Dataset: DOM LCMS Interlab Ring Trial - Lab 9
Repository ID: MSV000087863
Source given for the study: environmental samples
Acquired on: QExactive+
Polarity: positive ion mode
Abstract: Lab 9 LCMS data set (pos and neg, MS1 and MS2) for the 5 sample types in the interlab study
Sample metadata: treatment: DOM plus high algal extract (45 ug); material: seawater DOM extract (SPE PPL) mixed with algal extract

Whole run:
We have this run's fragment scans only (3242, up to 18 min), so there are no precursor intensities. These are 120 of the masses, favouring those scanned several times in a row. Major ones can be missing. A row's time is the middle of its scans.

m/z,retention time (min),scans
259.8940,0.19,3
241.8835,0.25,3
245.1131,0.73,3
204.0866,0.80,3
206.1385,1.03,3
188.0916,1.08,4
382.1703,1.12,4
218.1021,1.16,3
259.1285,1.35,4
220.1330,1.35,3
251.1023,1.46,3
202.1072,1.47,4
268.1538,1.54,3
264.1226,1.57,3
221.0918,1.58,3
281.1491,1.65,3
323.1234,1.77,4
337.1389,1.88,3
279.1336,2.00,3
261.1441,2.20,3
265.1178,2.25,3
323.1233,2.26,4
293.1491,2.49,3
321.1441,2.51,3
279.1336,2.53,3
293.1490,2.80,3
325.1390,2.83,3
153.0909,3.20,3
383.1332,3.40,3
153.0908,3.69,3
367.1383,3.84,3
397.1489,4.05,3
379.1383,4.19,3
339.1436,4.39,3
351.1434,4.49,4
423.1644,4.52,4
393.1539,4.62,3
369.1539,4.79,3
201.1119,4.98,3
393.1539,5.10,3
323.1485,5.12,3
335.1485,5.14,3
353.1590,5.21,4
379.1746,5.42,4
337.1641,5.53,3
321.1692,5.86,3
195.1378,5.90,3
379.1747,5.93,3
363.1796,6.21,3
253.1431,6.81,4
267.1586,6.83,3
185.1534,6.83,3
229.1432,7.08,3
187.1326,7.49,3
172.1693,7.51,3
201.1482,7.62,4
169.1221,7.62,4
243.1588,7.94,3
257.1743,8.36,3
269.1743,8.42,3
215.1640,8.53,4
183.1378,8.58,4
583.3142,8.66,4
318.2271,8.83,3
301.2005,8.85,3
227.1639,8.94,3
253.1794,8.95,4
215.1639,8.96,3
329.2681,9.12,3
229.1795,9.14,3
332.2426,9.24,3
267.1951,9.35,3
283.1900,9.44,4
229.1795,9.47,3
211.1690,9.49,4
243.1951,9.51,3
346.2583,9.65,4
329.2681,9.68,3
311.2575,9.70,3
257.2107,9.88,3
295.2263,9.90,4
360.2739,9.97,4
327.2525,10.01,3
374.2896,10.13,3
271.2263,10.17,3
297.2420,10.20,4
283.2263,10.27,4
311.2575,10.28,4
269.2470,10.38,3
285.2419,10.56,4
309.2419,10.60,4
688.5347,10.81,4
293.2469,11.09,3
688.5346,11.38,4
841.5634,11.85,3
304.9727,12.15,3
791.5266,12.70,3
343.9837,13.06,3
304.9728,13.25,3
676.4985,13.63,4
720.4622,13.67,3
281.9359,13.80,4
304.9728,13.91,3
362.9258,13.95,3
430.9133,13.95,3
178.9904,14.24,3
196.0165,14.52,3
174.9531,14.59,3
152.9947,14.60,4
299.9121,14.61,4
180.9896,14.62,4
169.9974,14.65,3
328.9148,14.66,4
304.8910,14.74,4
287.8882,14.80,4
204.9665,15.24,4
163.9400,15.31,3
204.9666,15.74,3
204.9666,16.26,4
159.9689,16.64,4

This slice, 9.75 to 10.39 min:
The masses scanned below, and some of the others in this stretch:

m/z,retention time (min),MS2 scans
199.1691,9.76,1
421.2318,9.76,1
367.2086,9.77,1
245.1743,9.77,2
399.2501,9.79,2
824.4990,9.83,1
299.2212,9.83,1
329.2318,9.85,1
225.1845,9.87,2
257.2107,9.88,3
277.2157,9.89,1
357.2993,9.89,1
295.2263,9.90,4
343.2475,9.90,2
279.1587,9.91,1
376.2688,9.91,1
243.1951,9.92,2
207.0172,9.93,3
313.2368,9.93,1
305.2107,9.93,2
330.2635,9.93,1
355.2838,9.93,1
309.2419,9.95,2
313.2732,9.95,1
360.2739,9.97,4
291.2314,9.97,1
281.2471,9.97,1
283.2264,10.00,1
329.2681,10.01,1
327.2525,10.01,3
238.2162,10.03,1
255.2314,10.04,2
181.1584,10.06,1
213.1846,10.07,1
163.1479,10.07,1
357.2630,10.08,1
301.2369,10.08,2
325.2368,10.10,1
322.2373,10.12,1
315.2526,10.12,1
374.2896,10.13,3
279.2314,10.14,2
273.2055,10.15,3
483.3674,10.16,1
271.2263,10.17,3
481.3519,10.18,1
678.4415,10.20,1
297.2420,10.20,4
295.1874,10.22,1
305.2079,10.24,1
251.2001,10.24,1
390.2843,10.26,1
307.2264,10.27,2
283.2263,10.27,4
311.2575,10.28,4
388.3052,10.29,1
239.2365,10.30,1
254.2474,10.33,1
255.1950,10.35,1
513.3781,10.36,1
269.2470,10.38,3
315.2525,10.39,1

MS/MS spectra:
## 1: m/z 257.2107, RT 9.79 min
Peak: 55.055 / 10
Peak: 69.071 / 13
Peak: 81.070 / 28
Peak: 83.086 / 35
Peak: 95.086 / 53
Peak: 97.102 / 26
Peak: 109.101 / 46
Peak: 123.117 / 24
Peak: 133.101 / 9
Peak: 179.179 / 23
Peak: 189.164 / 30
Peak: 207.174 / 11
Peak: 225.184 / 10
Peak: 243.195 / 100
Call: C15H29O3+; most likely C15H28O3 as [M+H]+. No structure assigned. Confidence 0.99.
Chance of each structure for C15H28O3 [M+H]+:
- methyl 12-oxotetradecanoate, CCC(=O)CCCCCCCCCCC(=O)OC, p=15%
- none of these, p=85%
Fragment ions:
- 243.195 = C14H27O3+
- 225.184 = C14H25O2+
- 207.174 = C14H23O+
- 189.164 = C14H21+
- 179.179 = C13H23+
- 133.101 = C10H13+
- 123.117 = C9H15+
- 109.101 = C8H13+
- 97.102 = C7H13+
- 95.086 = C7H11+
- 83.086 = C6H11+
- 81.070 = C6H9+
- 69.071 = C5H9+
- 55.055 = C4H7+

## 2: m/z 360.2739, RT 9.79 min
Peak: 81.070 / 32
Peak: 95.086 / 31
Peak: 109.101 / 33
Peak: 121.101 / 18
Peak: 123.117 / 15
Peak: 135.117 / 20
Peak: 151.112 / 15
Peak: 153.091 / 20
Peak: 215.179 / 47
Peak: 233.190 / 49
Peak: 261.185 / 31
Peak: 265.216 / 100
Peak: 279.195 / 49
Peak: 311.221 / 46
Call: C19H38NO5+; most likely C19H34O5 as [M+NH4]+. No structure assigned. Confidence 0.98.
Fragment ions:
- 279.195 = C17H27O3+
- 265.216 = C17H29O2+
- 261.185 = C17H25O2+
- 233.190 = C16H25O+
- 215.179 = C16H23+
- 153.091 = C9H13O2+
- 151.112 = C10H15O+
- 135.117 = C10H15+
- 123.117 = C9H15+
- 121.101 = C9H13+
- 109.101 = C8H13+
- 95.086 = C7H11+
- 81.070 = C6H9+

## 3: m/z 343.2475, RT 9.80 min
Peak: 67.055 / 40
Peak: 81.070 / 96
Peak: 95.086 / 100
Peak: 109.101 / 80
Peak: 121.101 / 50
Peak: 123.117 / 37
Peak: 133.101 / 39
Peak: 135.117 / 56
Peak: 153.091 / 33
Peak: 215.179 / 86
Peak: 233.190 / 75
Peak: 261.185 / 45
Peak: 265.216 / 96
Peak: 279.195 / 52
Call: Elutes with scan 2, and together they fit one molecule, C19H34O5, as [M+NH4]+ there and [M+H]+ here. So this ion is probably C19H35O5+.
Fragment ions:
- 265.216 = C17H29O2+
- 261.185 = C17H25O2+
- 233.190 = C16H25O+
- 215.179 = C16H23+
- 153.091 = C9H13O2+
- 135.117 = C10H15+
- 133.101 = C10H13+
- 123.117 = C9H15+
- 121.101 = C9H13+
- 109.101 = C8H13+
- 95.086 = C7H11+
- 81.070 = C6H9+
- 67.055 = C5H7+

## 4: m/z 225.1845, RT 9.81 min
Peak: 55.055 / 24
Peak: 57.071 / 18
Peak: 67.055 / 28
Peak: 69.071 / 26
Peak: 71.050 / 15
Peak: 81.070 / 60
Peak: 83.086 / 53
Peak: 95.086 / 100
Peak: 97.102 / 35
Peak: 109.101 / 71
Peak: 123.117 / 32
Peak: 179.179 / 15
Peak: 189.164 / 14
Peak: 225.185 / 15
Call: The ion is C14H25O2+. Confidence 1.00.
Fragment ions:
- 225.185 = C14H25O2+ (precursor)
- 189.164 = C14H21+
- 179.179 = C13H23+
- 123.117 = C9H15+
- 109.101 = C8H13+
- 97.102 = C7H13+
- 95.086 = C7H11+
- 83.086 = C6H11+
- 81.070 = C6H9+
- 71.050 = C4H7O+
- 69.071 = C5H9+
- 67.055 = C5H7+
- 57.071 = C4H9+
- 55.055 = C4H7+

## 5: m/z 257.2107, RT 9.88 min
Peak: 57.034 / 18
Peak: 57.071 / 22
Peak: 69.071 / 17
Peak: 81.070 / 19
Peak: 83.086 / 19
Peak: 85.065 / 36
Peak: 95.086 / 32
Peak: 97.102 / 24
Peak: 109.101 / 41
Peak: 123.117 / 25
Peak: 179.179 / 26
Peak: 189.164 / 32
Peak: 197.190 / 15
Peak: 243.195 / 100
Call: C15H29O3+; most likely C15H28O3 as [M+H]+. No structure assigned. Confidence 0.99.
Chance of each structure for C15H28O3 [M+H]+:
- methyl 12-oxotetradecanoate, CCC(=O)CCCCCCCCCCC(=O)OC, p=15%
- none of these, p=85%
Fragment ions:
- 243.195 = C14H27O3+
- 197.190 = C13H25O+
- 189.164 = C14H21+
- 179.179 = C13H23+
- 123.117 = C9H15+
- 109.101 = C8H13+
- 97.102 = C7H13+
- 95.086 = C7H11+
- 85.065 = C5H9O+
- 83.086 = C6H11+
- 81.070 = C6H9+
- 69.071 = C5H9+
- 57.071 = C4H9+
- 57.034 = C3H5O+

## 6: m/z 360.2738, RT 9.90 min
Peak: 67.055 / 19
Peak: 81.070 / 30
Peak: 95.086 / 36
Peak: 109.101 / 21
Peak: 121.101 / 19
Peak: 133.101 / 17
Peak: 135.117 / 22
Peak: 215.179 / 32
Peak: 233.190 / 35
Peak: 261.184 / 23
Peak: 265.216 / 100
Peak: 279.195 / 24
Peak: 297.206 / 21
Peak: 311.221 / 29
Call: C19H38NO5+; most likely C19H34O5 as [M+NH4]+. No structure assigned. Confidence 0.98.
Fragment ions:
- 233.190 = C16H25O+
- 215.179 = C16H23+
- 135.117 = C10H15+
- 133.101 = C10H13+
- 121.101 = C9H13+
- 109.101 = C8H13+
- 95.086 = C7H11+
- 81.070 = C6H9+
- 67.055 = C5H7+

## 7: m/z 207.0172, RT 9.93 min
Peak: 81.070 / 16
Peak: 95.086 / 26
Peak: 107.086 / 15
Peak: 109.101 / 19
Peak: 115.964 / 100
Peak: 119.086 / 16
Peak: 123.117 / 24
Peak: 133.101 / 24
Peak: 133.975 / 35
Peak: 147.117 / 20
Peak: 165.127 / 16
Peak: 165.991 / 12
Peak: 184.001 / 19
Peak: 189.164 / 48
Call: Reads as inorganic or metal-containing ion. This scan alone may not settle the call. Confidence 0.78.

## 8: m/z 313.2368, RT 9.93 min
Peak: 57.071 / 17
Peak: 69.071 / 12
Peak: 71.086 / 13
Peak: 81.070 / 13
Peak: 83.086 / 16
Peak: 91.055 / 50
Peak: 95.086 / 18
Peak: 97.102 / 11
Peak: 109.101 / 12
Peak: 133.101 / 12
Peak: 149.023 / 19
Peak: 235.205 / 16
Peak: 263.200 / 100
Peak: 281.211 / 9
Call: A weak lead: FA 17:2;O2 methyl ester, C18H32O4, [M+H]+. Confidence 0.53.
Fragment ions:
- 281.211 = C17H29O3+
- 263.200 = C17H27O2+
- 235.205 = C16H27O+
- 133.101 = C10H13+
- 109.101 = C8H13+
- 97.102 = C7H13+
- 95.086 = C7H11+
- 91.055 = C7H7+
- 83.086 = C6H11+
- 81.070 = C6H9+
- 71.086 = C5H11+
- 69.071 = C5H9+
- 57.071 = C4H9+

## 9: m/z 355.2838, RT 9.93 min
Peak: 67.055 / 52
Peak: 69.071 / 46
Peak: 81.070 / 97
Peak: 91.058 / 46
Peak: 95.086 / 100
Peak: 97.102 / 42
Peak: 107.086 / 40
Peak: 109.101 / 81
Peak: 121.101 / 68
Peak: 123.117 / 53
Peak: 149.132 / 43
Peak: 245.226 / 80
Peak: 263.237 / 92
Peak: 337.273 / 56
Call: C21H39O4+; most likely C21H38O4 as [M+H]+. No structure assigned. Confidence 0.95.
Fragment ions:
- 263.237 = C18H31O+
- 245.226 = C18H29+
- 149.132 = C11H17+
- 123.117 = C9H15+
- 121.101 = C9H13+
- 109.101 = C8H13+
- 107.086 = C8H11+
- 97.102 = C7H13+
- 95.086 = C7H11+
- 81.070 = C6H9+
- 69.071 = C5H9+
- 67.055 = C5H7+

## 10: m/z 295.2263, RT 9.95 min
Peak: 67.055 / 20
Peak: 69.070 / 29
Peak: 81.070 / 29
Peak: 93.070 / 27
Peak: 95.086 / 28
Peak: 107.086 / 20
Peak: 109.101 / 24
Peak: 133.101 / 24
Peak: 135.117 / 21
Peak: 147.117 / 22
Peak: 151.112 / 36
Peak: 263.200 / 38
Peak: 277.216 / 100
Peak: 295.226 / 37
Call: Comes out with scan 8, and the two masses fit one molecule, C18H32O4, as [M+H]+ there and [M+H-H2O]+ here. So this ion is probably C18H31O3+.
Fragment ions:
- 295.226 = C18H31O3+ (precursor)
- 277.216 = C18H29O2+
- 263.200 = C17H27O2+
- 151.112 = C10H15O+
- 147.117 = C11H15+
- 135.117 = C10H15+
- 133.101 = C10H13+
- 109.101 = C8H13+
- 107.086 = C8H11+
- 95.086 = C7H11+
- 93.070 = C7H9+
- 81.070 = C6H9+
- 69.070 = C5H9+
- 67.055 = C5H7+

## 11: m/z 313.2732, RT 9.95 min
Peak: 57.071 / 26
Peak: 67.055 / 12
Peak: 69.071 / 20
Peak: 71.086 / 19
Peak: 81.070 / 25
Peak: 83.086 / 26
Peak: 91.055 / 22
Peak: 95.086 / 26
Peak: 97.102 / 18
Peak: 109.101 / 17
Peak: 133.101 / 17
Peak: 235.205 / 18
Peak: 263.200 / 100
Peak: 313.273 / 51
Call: The ion is C19H37O3+. This scan alone may not settle the call. Confidence 0.97.
Fragment ions:
- 313.273 = C19H37O3+ (precursor)
- 235.205 = C16H27O+
- 133.101 = C10H13+
- 109.101 = C8H13+
- 97.102 = C7H13+
- 95.086 = C7H11+
- 91.055 = C7H7+
- 83.086 = C6H11+
- 81.070 = C6H9+
- 71.086 = C5H11+
- 69.071 = C5H9+
- 67.055 = C5H7+
- 57.071 = C4H9+

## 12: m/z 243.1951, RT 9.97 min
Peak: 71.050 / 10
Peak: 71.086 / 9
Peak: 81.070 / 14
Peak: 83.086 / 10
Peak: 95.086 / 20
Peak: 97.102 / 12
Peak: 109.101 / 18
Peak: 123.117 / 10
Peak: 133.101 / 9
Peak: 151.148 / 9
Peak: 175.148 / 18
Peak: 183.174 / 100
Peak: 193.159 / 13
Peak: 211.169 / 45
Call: C14H27O3+; most likely C14H26O3 as [M+H]+. No structure assigned. Confidence 0.96.
Fragment ions:
- 211.169 = C13H23O2+
- 193.159 = C13H21O+
- 183.174 = C12H23O+
- 175.148 = C13H19+
- 151.148 = C11H19+
- 133.101 = C10H13+
- 123.117 = C9H15+
- 109.101 = C8H13+
- 97.102 = C7H13+
- 95.086 = C7H11+
- 83.086 = C6H11+
- 81.070 = C6H9+
- 71.086 = C5H11+
- 71.050 = C4H7O+

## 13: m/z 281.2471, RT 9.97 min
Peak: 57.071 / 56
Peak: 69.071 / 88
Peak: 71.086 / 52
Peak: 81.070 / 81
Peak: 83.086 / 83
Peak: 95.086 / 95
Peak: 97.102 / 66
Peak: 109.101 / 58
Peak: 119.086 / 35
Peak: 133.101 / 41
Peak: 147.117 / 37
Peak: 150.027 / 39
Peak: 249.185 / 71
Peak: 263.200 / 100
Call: The ion is C18H33O2+. Confidence 1.00.
Fragment ions:
- 147.117 = C11H15+
- 133.101 = C10H13+
- 119.086 = C9H11+
- 109.101 = C8H13+
- 97.102 = C7H13+
- 95.086 = C7H11+
- 83.086 = C6H11+
- 81.070 = C6H9+
- 71.086 = C5H11+
- 69.071 = C5H9+
- 57.071 = C4H9+

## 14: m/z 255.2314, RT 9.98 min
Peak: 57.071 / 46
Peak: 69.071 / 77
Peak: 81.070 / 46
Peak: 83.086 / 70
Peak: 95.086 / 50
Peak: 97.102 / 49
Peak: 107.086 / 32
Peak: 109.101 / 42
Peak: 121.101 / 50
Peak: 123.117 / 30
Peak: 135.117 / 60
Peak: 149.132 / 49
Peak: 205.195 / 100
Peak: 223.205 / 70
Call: C16H31O2+; most likely C16H30O2 as [M+H]+. No structure assigned. Confidence 0.70. Likely class: Fatty Acyls.
Chance of each structure for C16H32O3 [M+H-H2O]+:
- methyl 10-hydroxypentadecanoate, CCCCCC(O)CCCCCCCCC(=O)OC, p=6%
- methyl 8-hydroxypentadecanoate, CCCCCCCC(O)CCCCCCC(=O)OC, p=5%
- methyl 7-hydroxypentadecanoate, CCCCCCCCC(O)CCCCCC(=O)OC, p=5%
- methyl 9-hydroxypentadecanoate, CCCCCCC(O)CCCCCCCC(=O)OC, p=5%
- none of these, p=79%
Fragment ions:
- 223.205 = C15H27O+
- 205.195 = C15H25+
- 135.117 = C10H15+
- 123.117 = C9H15+
- 121.101 = C9H13+
- 109.101 = C8H13+
- 107.086 = C8H11+
- 97.102 = C7H13+
- 95.086 = C7H11+
- 83.086 = C6H11+
- 81.070 = C6H9+
- 69.071 = C5H9+
- 57.071 = C4H9+

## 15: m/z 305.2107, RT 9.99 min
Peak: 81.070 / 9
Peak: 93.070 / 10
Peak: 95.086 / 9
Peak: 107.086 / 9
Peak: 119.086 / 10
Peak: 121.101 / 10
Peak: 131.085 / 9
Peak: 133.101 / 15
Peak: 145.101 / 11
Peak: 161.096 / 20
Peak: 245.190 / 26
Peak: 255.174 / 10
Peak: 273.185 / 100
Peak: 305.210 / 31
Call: The ion is C19H29O3+. Confidence 1.00.
Chance of each structure for C19H28O3 [M+H]+:
- CCC=CC=C1C(=O)C=CC1CCCCCCCC(=O)OC, p=21%
- none of these, p=79%
Fragment ions:
- 305.210 = C19H29O3+ (precursor)
- 273.185 = C18H25O2+
- 255.174 = C18H23O+
- 245.190 = C17H25O+
- 161.096 = C11H13O+
- 145.101 = C11H13+
- 133.101 = C10H13+
- 131.085 = C10H11+
- 121.101 = C9H13+
- 119.086 = C9H11+
- 107.086 = C8H11+
- 95.086 = C7H11+
- 93.070 = C7H9+
- 81.070 = C6H9+

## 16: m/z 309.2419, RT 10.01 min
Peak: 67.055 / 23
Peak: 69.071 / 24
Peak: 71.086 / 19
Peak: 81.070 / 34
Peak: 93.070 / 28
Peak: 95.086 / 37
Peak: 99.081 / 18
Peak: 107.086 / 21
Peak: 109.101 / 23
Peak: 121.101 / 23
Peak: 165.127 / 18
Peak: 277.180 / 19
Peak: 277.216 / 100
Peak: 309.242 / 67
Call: The ion is C19H33O3+. Confidence 1.00.
Fragment ions:
- 309.242 = C19H33O3+ (precursor)
- 277.216 = C18H29O2+
- 165.127 = C11H17O+
- 121.101 = C9H13+
- 109.101 = C8H13+
- 107.086 = C8H11+
- 99.081 = C6H11O+
- 95.086 = C7H11+
- 93.070 = C7H9+
- 81.070 = C6H9+
- 71.086 = C5H11+
- 69.071 = C5H9+
- 67.055 = C5H7+

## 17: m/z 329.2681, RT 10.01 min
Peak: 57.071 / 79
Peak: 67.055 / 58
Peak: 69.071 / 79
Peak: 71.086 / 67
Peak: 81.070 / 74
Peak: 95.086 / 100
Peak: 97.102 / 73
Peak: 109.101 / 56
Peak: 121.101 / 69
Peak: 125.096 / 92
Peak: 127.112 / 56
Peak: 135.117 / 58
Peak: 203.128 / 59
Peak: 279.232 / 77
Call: C19H37O4+; most likely C19H36O4 as [M+H]+. No structure assigned. Confidence 0.89.
Fragment ions:
- 279.232 = C18H31O2+
- 203.128 = C10H19O4+
- 135.117 = C10H15+
- 127.112 = C8H15O+
- 125.096 = C8H13O+
- 121.101 = C9H13+
- 109.101 = C8H13+
- 97.102 = C7H13+
- 95.086 = C7H11+
- 81.070 = C6H9+
- 71.086 = C5H11+
- 69.071 = C5H9+
- 67.055 = C5H7+
- 57.071 = C4H9+

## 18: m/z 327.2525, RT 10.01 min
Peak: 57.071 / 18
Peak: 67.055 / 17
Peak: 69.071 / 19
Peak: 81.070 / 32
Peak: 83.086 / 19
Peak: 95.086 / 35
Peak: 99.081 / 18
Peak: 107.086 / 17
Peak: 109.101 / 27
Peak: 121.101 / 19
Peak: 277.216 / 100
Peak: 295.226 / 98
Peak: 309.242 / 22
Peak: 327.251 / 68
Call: Losses from the precursor: CH4O to 295.226. By mass alone: 121.101 C9H13+, 109.101 C8H13+, 107.086 C8H11+, 99.081 C6H11O+, 95.086 C7H11+, 83.086 C6H11+, 81.070 C6H9+. No formula scored well. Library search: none.

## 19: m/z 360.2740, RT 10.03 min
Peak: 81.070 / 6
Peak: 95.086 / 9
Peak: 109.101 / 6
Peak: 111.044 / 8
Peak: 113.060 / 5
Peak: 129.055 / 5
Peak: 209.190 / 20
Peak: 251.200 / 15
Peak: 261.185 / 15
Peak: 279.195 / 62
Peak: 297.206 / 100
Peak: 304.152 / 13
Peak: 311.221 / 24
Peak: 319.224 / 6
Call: C19H38NO5+; most likely C19H34O5 as [M+NH4]+. No structure assigned.

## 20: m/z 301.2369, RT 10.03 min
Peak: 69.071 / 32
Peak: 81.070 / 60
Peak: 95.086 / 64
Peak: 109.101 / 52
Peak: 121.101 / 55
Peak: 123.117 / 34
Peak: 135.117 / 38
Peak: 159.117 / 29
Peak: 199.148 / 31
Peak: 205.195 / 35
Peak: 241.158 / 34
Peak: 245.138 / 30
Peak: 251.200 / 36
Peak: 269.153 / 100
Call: C17H33O4+; most likely C17H32O4 as [M+H]+. No structure assigned. Confidence 0.85.
Fragment ions:
- 251.200 = C16H27O2+
- 205.195 = C15H25+
- 199.148 = C15H19+
- 159.117 = C12H15+
- 135.117 = C10H15+
- 123.117 = C9H15+
- 121.101 = C9H13+
- 109.101 = C8H13+
- 95.086 = C7H11+
- 81.070 = C6H9+
- 69.071 = C5H9+

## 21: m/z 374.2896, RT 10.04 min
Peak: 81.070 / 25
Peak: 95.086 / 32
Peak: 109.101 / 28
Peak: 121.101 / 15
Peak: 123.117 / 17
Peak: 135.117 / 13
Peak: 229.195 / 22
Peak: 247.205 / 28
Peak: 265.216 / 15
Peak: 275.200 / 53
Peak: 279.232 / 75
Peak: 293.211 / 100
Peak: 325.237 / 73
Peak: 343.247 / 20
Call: C20H40NO5+; most likely C20H36O5 as [M+NH4]+. No structure assigned. Confidence 0.98.
Fragment ions:
- 279.232 = C18H31O2+
- 275.200 = C18H27O2+
- 265.216 = C17H29O2+
- 247.205 = C17H27O+
- 229.195 = C17H25+
- 135.117 = C10H15+
- 123.117 = C9H15+
- 121.101 = C9H13+
- 109.101 = C8H13+
- 95.086 = C7H11+
- 81.070 = C6H9+

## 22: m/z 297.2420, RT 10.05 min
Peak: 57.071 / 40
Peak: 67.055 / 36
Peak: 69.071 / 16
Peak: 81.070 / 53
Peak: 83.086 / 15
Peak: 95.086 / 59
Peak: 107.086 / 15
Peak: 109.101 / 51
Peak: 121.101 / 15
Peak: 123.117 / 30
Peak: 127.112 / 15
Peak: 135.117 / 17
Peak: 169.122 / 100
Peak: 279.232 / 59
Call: The ion is C18H33O3+. Confidence 1.00.
Fragment ions:
- 279.232 = C18H31O2+
- 169.122 = C10H17O2+
- 135.117 = C10H15+
- 127.112 = C8H15O+
- 123.117 = C9H15+
- 121.101 = C9H13+
- 109.101 = C8H13+
- 107.086 = C8H11+
- 95.086 = C7H11+
- 83.086 = C6H11+
- 81.070 = C6H9+
- 69.071 = C5H9+
- 67.055 = C5H7+
- 57.071 = C4H9+

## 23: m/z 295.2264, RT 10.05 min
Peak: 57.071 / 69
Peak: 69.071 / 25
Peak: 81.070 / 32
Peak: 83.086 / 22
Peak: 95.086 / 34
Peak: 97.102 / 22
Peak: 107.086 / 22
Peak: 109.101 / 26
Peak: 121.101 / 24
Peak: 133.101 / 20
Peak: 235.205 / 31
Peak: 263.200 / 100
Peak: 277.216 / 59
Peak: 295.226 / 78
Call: Comes out with scan 8, and together they fit one molecule, C18H32O4, as [M+H]+ there and [M+H-H2O]+ here. The ion is then C18H31O3+.
Fragment ions:
- 295.226 = C18H31O3+ (precursor)
- 277.216 = C18H29O2+
- 263.200 = C17H27O2+
- 235.205 = C16H27O+
- 133.101 = C10H13+
- 121.101 = C9H13+
- 109.101 = C8H13+
- 107.086 = C8H11+
- 97.102 = C7H13+
- 95.086 = C7H11+
- 83.086 = C6H11+
- 81.070 = C6H9+
- 69.071 = C5H9+
- 57.071 = C4H9+

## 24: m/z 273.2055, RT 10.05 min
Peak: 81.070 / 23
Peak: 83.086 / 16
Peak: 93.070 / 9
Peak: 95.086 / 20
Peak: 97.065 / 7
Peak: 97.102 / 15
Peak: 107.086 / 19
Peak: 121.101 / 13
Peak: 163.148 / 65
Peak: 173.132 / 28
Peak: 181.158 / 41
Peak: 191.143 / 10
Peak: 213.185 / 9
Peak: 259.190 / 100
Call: C15H29O4+; most likely C15H28O4 as [M+H]+. No structure assigned. Confidence 0.99.
Chance of each structure for C15H28O4 [M+H]+:
- Dimethyl brassylate, COC(=O)CCCCCCCCCCCC(=O)OC, p=15%
- none of these, p=85%
Fragment ions:
- 259.190 = C14H27O4+
- 213.185 = C13H25O2+
- 191.143 = C13H19O+
- 181.158 = C12H21O+
- 173.132 = C13H17+
- 163.148 = C12H19+
- 121.101 = C9H13+
- 107.086 = C8H11+
- 97.102 = C7H13+
- 97.065 = C6H9O+
- 95.086 = C7H11+
- 93.070 = C7H9+
- 83.086 = C6H11+
- 81.070 = C6H9+

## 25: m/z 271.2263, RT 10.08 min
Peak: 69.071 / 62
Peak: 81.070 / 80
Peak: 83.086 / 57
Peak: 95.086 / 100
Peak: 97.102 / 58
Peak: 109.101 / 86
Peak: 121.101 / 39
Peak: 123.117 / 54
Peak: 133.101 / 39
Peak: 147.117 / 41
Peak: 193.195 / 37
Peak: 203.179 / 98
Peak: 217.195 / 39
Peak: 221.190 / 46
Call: Level 3: related to the [M+CH3OH+H]+ ion of Nephromopsic acid, CCCCCCCCCCCCCC1OC(=O)C(C)C1C(=O)O, with -C4H8O2 (-88.0524 Da). (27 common, 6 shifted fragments) That gives C15H26O2 ([M+CH3OH+H]+). The link is tentative.
Fragment ions:
- 221.190 = C15H25O+
- 217.195 = C16H25+
- 203.179 = C15H23+
- 193.195 = C14H25+
- 147.117 = C11H15+
- 133.101 = C10H13+
- 123.117 = C9H15+
- 121.101 = C9H13+
- 109.101 = C8H13+
- 97.102 = C7H13+
- 95.086 = C7H11+
- 83.086 = C6H11+
- 81.070 = C6H9+
- 69.071 = C5H9+

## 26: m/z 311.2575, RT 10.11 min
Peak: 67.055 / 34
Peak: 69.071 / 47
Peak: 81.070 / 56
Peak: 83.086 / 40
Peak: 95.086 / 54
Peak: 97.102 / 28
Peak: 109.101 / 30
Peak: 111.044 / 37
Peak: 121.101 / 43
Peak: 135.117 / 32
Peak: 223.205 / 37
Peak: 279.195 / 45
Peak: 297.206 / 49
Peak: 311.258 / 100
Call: The ion is C19H35O3+. Confidence 0.99.
Fragment ions:
- 311.258 = C19H35O3+ (precursor)
- 223.205 = C15H27O+
- 135.117 = C10H15+
- 121.101 = C9H13+
- 111.044 = C6H7O2+
- 109.101 = C8H13+
- 97.102 = C7H13+
- 95.086 = C7H11+
- 83.086 = C6H11+
- 81.070 = C6H9+
- 69.071 = C5H9+
- 67.055 = C5H7+

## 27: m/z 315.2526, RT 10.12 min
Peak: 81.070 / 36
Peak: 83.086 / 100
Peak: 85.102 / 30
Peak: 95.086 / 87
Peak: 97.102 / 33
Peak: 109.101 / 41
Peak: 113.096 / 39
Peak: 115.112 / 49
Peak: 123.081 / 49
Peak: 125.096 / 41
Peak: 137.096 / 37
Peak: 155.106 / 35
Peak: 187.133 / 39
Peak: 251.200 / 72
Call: C18H35O4+; most likely C18H34O4 as [M+H]+. No structure assigned. Confidence 0.88.
Fragment ions:
- 251.200 = C16H27O2+
- 187.133 = C10H19O3+
- 155.106 = C9H15O2+
- 137.096 = C9H13O+
- 125.096 = C8H13O+
- 123.081 = C8H11O+
- 115.112 = C7H15O+
- 113.096 = C7H13O+
- 109.101 = C8H13+
- 97.102 = C7H13+
- 95.086 = C7H11+
- 85.102 = C6H13+
- 83.086 = C6H11+
- 81.070 = C6H9+

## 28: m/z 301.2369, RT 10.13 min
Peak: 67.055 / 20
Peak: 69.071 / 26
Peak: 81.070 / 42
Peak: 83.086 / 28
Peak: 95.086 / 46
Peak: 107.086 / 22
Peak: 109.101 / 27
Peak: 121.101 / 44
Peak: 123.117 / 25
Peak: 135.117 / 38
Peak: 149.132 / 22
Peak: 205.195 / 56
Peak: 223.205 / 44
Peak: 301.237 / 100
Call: C17H33O4+; most likely C17H32O4 as [M+H]+. No structure assigned. Confidence 0.93.
Fragment ions:
- 301.237 = C17H33O4+ (precursor)
- 223.205 = C15H27O+
- 205.195 = C15H25+
- 149.132 = C11H17+
- 135.117 = C10H15+
- 123.117 = C9H15+
- 121.101 = C9H13+
- 109.101 = C8H13+
- 107.086 = C8H11+
- 95.086 = C7H11+
- 83.086 = C6H11+
- 81.070 = C6H9+
- 69.071 = C5H9+
- 67.055 = C5H7+

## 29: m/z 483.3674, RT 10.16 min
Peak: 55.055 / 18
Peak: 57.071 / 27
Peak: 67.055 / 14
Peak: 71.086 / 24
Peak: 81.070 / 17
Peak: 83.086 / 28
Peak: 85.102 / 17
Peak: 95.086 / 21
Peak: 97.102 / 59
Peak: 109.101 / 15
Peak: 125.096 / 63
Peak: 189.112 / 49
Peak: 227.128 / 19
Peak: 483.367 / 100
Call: By mass alone: 125.096 C8H13O+, 109.101 C8H13+, 97.102 C7H13+, 95.086 C7H11+, 85.102 C6H13+, 83.086 C6H11+, 81.070 C6H9+. No formula scored well. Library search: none.

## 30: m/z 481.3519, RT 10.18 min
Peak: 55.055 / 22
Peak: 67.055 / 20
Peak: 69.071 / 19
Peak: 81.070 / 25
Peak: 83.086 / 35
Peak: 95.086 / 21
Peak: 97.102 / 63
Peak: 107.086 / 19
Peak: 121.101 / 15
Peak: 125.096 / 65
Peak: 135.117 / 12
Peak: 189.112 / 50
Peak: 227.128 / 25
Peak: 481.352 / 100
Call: Best ion formula, uncertain: C28H49O6+. Confidence 0.81.
Fragment ions:
- 481.352 = C28H49O6+ (precursor)
- 227.128 = C12H19O4+
- 189.112 = C9H17O4+
- 135.117 = C10H15+
- 125.096 = C8H13O+
- 121.101 = C9H13+
- 107.086 = C8H11+
- 97.102 = C7H13+
- 95.086 = C7H11+
- 83.086 = C6H11+
- 81.070 = C6H9+
- 69.071 = C5H9+
- 67.055 = C5H7+
- 55.055 = C4H7+

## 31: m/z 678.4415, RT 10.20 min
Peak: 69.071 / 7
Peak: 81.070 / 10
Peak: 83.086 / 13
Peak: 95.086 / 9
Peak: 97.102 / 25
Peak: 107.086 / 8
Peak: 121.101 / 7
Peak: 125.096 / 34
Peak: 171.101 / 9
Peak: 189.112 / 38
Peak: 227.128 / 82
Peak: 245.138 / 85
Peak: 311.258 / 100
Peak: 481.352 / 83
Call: C34H64NO12+; most likely C34H60O12 as [M+NH4]+. No structure assigned. Confidence 0.96.
Fragment ions:
- 481.352 = C28H49O6+
- 245.138 = C12H21O5+
- 227.128 = C12H19O4+
- 189.112 = C9H17O4+
- 171.101 = C9H15O3+
- 125.096 = C8H13O+
- 121.101 = C9H13+
- 107.086 = C8H11+
- 97.102 = C7H13+
- 95.086 = C7H11+
- 83.086 = C6H11+
- 81.070 = C6H9+
- 69.071 = C5H9+

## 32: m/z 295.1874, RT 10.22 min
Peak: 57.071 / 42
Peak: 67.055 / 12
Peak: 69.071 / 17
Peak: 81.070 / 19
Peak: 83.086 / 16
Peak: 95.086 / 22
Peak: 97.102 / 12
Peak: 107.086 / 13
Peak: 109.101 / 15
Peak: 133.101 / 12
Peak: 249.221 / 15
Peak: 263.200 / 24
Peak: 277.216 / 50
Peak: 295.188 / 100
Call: Appears at about the same time as scan 24, and the two masses fit one molecule, C15H28O4, as [M+H]+ there and [M+Na]+ here. That would make the ion C15H28NaO4+.
Fragment ions:
- 295.188 = C15H28NaO4+ (precursor)
- 133.101 = C10H13+
- 109.101 = C8H13+
- 107.086 = C8H11+
- 97.102 = C7H13+
- 95.086 = C7H11+
- 83.086 = C6H11+
- 81.070 = C6H9+
- 69.071 = C5H9+
- 67.055 = C5H7+
- 57.071 = C4H9+

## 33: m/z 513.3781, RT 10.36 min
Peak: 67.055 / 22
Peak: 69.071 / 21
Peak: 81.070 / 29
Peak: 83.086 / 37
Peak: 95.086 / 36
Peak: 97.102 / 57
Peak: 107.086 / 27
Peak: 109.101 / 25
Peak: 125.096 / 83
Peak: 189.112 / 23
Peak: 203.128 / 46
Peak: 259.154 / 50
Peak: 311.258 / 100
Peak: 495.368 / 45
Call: C29H53O7+; most likely C29H52O7 as [M+H]+. No structure assigned. Confidence 0.91.
Fragment ions:
- 495.368 = C29H51O6+
- 259.154 = C13H23O5+
- 203.128 = C10H19O4+
- 189.112 = C9H17O4+
- 125.096 = C8H13O+
- 109.101 = C8H13+
- 107.086 = C8H11+
- 97.102 = C7H13+
- 95.086 = C7H11+
- 83.086 = C6H11+
- 81.070 = C6H9+
- 69.071 = C5H9+
- 67.055 = C5H7+

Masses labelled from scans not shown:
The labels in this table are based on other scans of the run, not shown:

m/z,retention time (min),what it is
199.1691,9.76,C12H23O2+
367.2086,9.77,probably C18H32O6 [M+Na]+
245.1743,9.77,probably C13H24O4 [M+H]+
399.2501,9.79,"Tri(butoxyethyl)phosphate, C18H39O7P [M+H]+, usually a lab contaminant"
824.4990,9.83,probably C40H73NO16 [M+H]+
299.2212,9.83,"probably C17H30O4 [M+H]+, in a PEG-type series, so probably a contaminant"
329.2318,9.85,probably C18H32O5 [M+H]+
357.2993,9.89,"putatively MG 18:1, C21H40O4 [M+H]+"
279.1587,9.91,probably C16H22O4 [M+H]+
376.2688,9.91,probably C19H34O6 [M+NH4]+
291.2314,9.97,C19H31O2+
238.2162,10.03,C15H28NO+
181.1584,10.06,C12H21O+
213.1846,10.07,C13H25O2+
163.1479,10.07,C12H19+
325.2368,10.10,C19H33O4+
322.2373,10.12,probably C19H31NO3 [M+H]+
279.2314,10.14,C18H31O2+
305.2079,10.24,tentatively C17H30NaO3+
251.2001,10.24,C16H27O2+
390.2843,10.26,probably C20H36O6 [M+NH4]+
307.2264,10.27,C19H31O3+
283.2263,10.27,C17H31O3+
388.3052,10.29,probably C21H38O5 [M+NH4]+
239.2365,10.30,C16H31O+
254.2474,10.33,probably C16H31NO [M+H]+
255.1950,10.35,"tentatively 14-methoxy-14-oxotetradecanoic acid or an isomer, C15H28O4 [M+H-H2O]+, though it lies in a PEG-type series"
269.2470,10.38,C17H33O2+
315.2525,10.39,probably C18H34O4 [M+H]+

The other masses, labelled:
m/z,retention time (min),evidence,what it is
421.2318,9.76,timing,"probably [M+Na]+ of the molecule that gives 399.2501 (Tri(butoxyethyl)phosphate), usually a lab contaminant"
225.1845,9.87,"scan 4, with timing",probably [M+H-H2O]+ of the molecule that gives 243.1951 (C14H26O3)
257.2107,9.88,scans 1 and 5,probably C15H28O3 [M+H]+
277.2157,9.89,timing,probably [M+H-2H2O]+ of the molecule that gives 313.2368 (tentatively FA 17:2;O2 methyl ester)
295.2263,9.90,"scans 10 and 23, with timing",probably [M+H-H2O]+ of the molecule that gives 313.2368 (tentatively FA 17:2;O2 methyl ester)
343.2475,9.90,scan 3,"probably C19H34O5 [M+H]+, in a PEG-type series, so probably a contaminant"
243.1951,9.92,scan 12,probably C14H26O3 [M+H]+
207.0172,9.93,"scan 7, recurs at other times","probably an inorganic or metal-containing ion (perhaps background, or a peak's tail)"
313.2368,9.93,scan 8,"tentatively FA 17:2;O2 methyl ester, C18H32O4 [M+H]+"
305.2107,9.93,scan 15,C19H29O3+
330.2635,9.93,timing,probably [M+NH4]+ of the molecule that gives 313.2368 (tentatively FA 17:2;O2 methyl ester)
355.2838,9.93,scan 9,probably C21H38O4 [M+H]+
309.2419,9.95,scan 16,C19H33O3+
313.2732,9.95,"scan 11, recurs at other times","probably C19H37O3+ (perhaps background, or a peak's tail)"
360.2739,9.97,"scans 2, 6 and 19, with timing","probably [M+NH4]+ of the molecule that gives 343.2475 (C19H34O5), in a PEG-type series, so probably a contaminant"
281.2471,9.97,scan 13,C18H33O2+
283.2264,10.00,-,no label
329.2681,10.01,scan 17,probably C19H36O4 [M+H]+
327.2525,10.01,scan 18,no label
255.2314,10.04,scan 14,probably C16H30O2 [M+H]+
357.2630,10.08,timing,probably [M+H]+ of the molecule that gives 374.2896 (C20H36O5)
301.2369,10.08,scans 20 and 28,probably C17H32O4 [M+H]+
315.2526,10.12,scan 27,probably C18H34O4 [M+H]+
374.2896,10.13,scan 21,probably C20H36O5 [M+NH4]+
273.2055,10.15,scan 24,probably C15H28O4 [M+H]+
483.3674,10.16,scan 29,no label
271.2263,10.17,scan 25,probably C15H26O2 [M+CH3OH+H]+
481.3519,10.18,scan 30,tentatively C28H49O6+
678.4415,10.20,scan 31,probably C34H60O12 [M+NH4]+
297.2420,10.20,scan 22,C18H33O3+
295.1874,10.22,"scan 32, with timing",probably [M+Na]+ of the molecule that gives 273.2055 (C15H28O4)
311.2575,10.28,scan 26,C19H35O3+
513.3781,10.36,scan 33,probably C29H52O7 [M+H]+

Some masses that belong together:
- At 9.79 min, 2 masses probably come from one molecule, Tri(butoxyethyl)phosphate (C18H39O7P), usually a lab contaminant: 399.2501 [M+H]+ and 421.2318 [M+Na]+.
- At 9.90 min, 2 masses probably come from one molecule, C19H34O5, in a PEG-type series, so probably a contaminant: 343.2475 [M+H]+ and 360.2739 [M+NH4]+.
- At 9.92 min, 2 masses probably come from one molecule, C14H26O3: 243.1951 [M+H]+ and 225.1845 [M+H-H2O]+.
- At 9.93 min, 4 masses probably come from one molecule, tentatively FA 17:2;O2 methyl ester (C18H32O4): 313.2368 [M+H]+, 330.2635 [M+NH4]+, 295.2263 [M+H-H2O]+ and 277.2157 [M+H-2H2O]+.
- At 10.13 min, 2 masses probably come from one molecule, C20H36O5: 374.2896 [M+NH4]+ and 357.2630 [M+H]+.
- At 10.15 min, 2 masses probably come from one molecule, C15H28O4: 273.2055 [M+H]+ and 295.1874 [M+Na]+.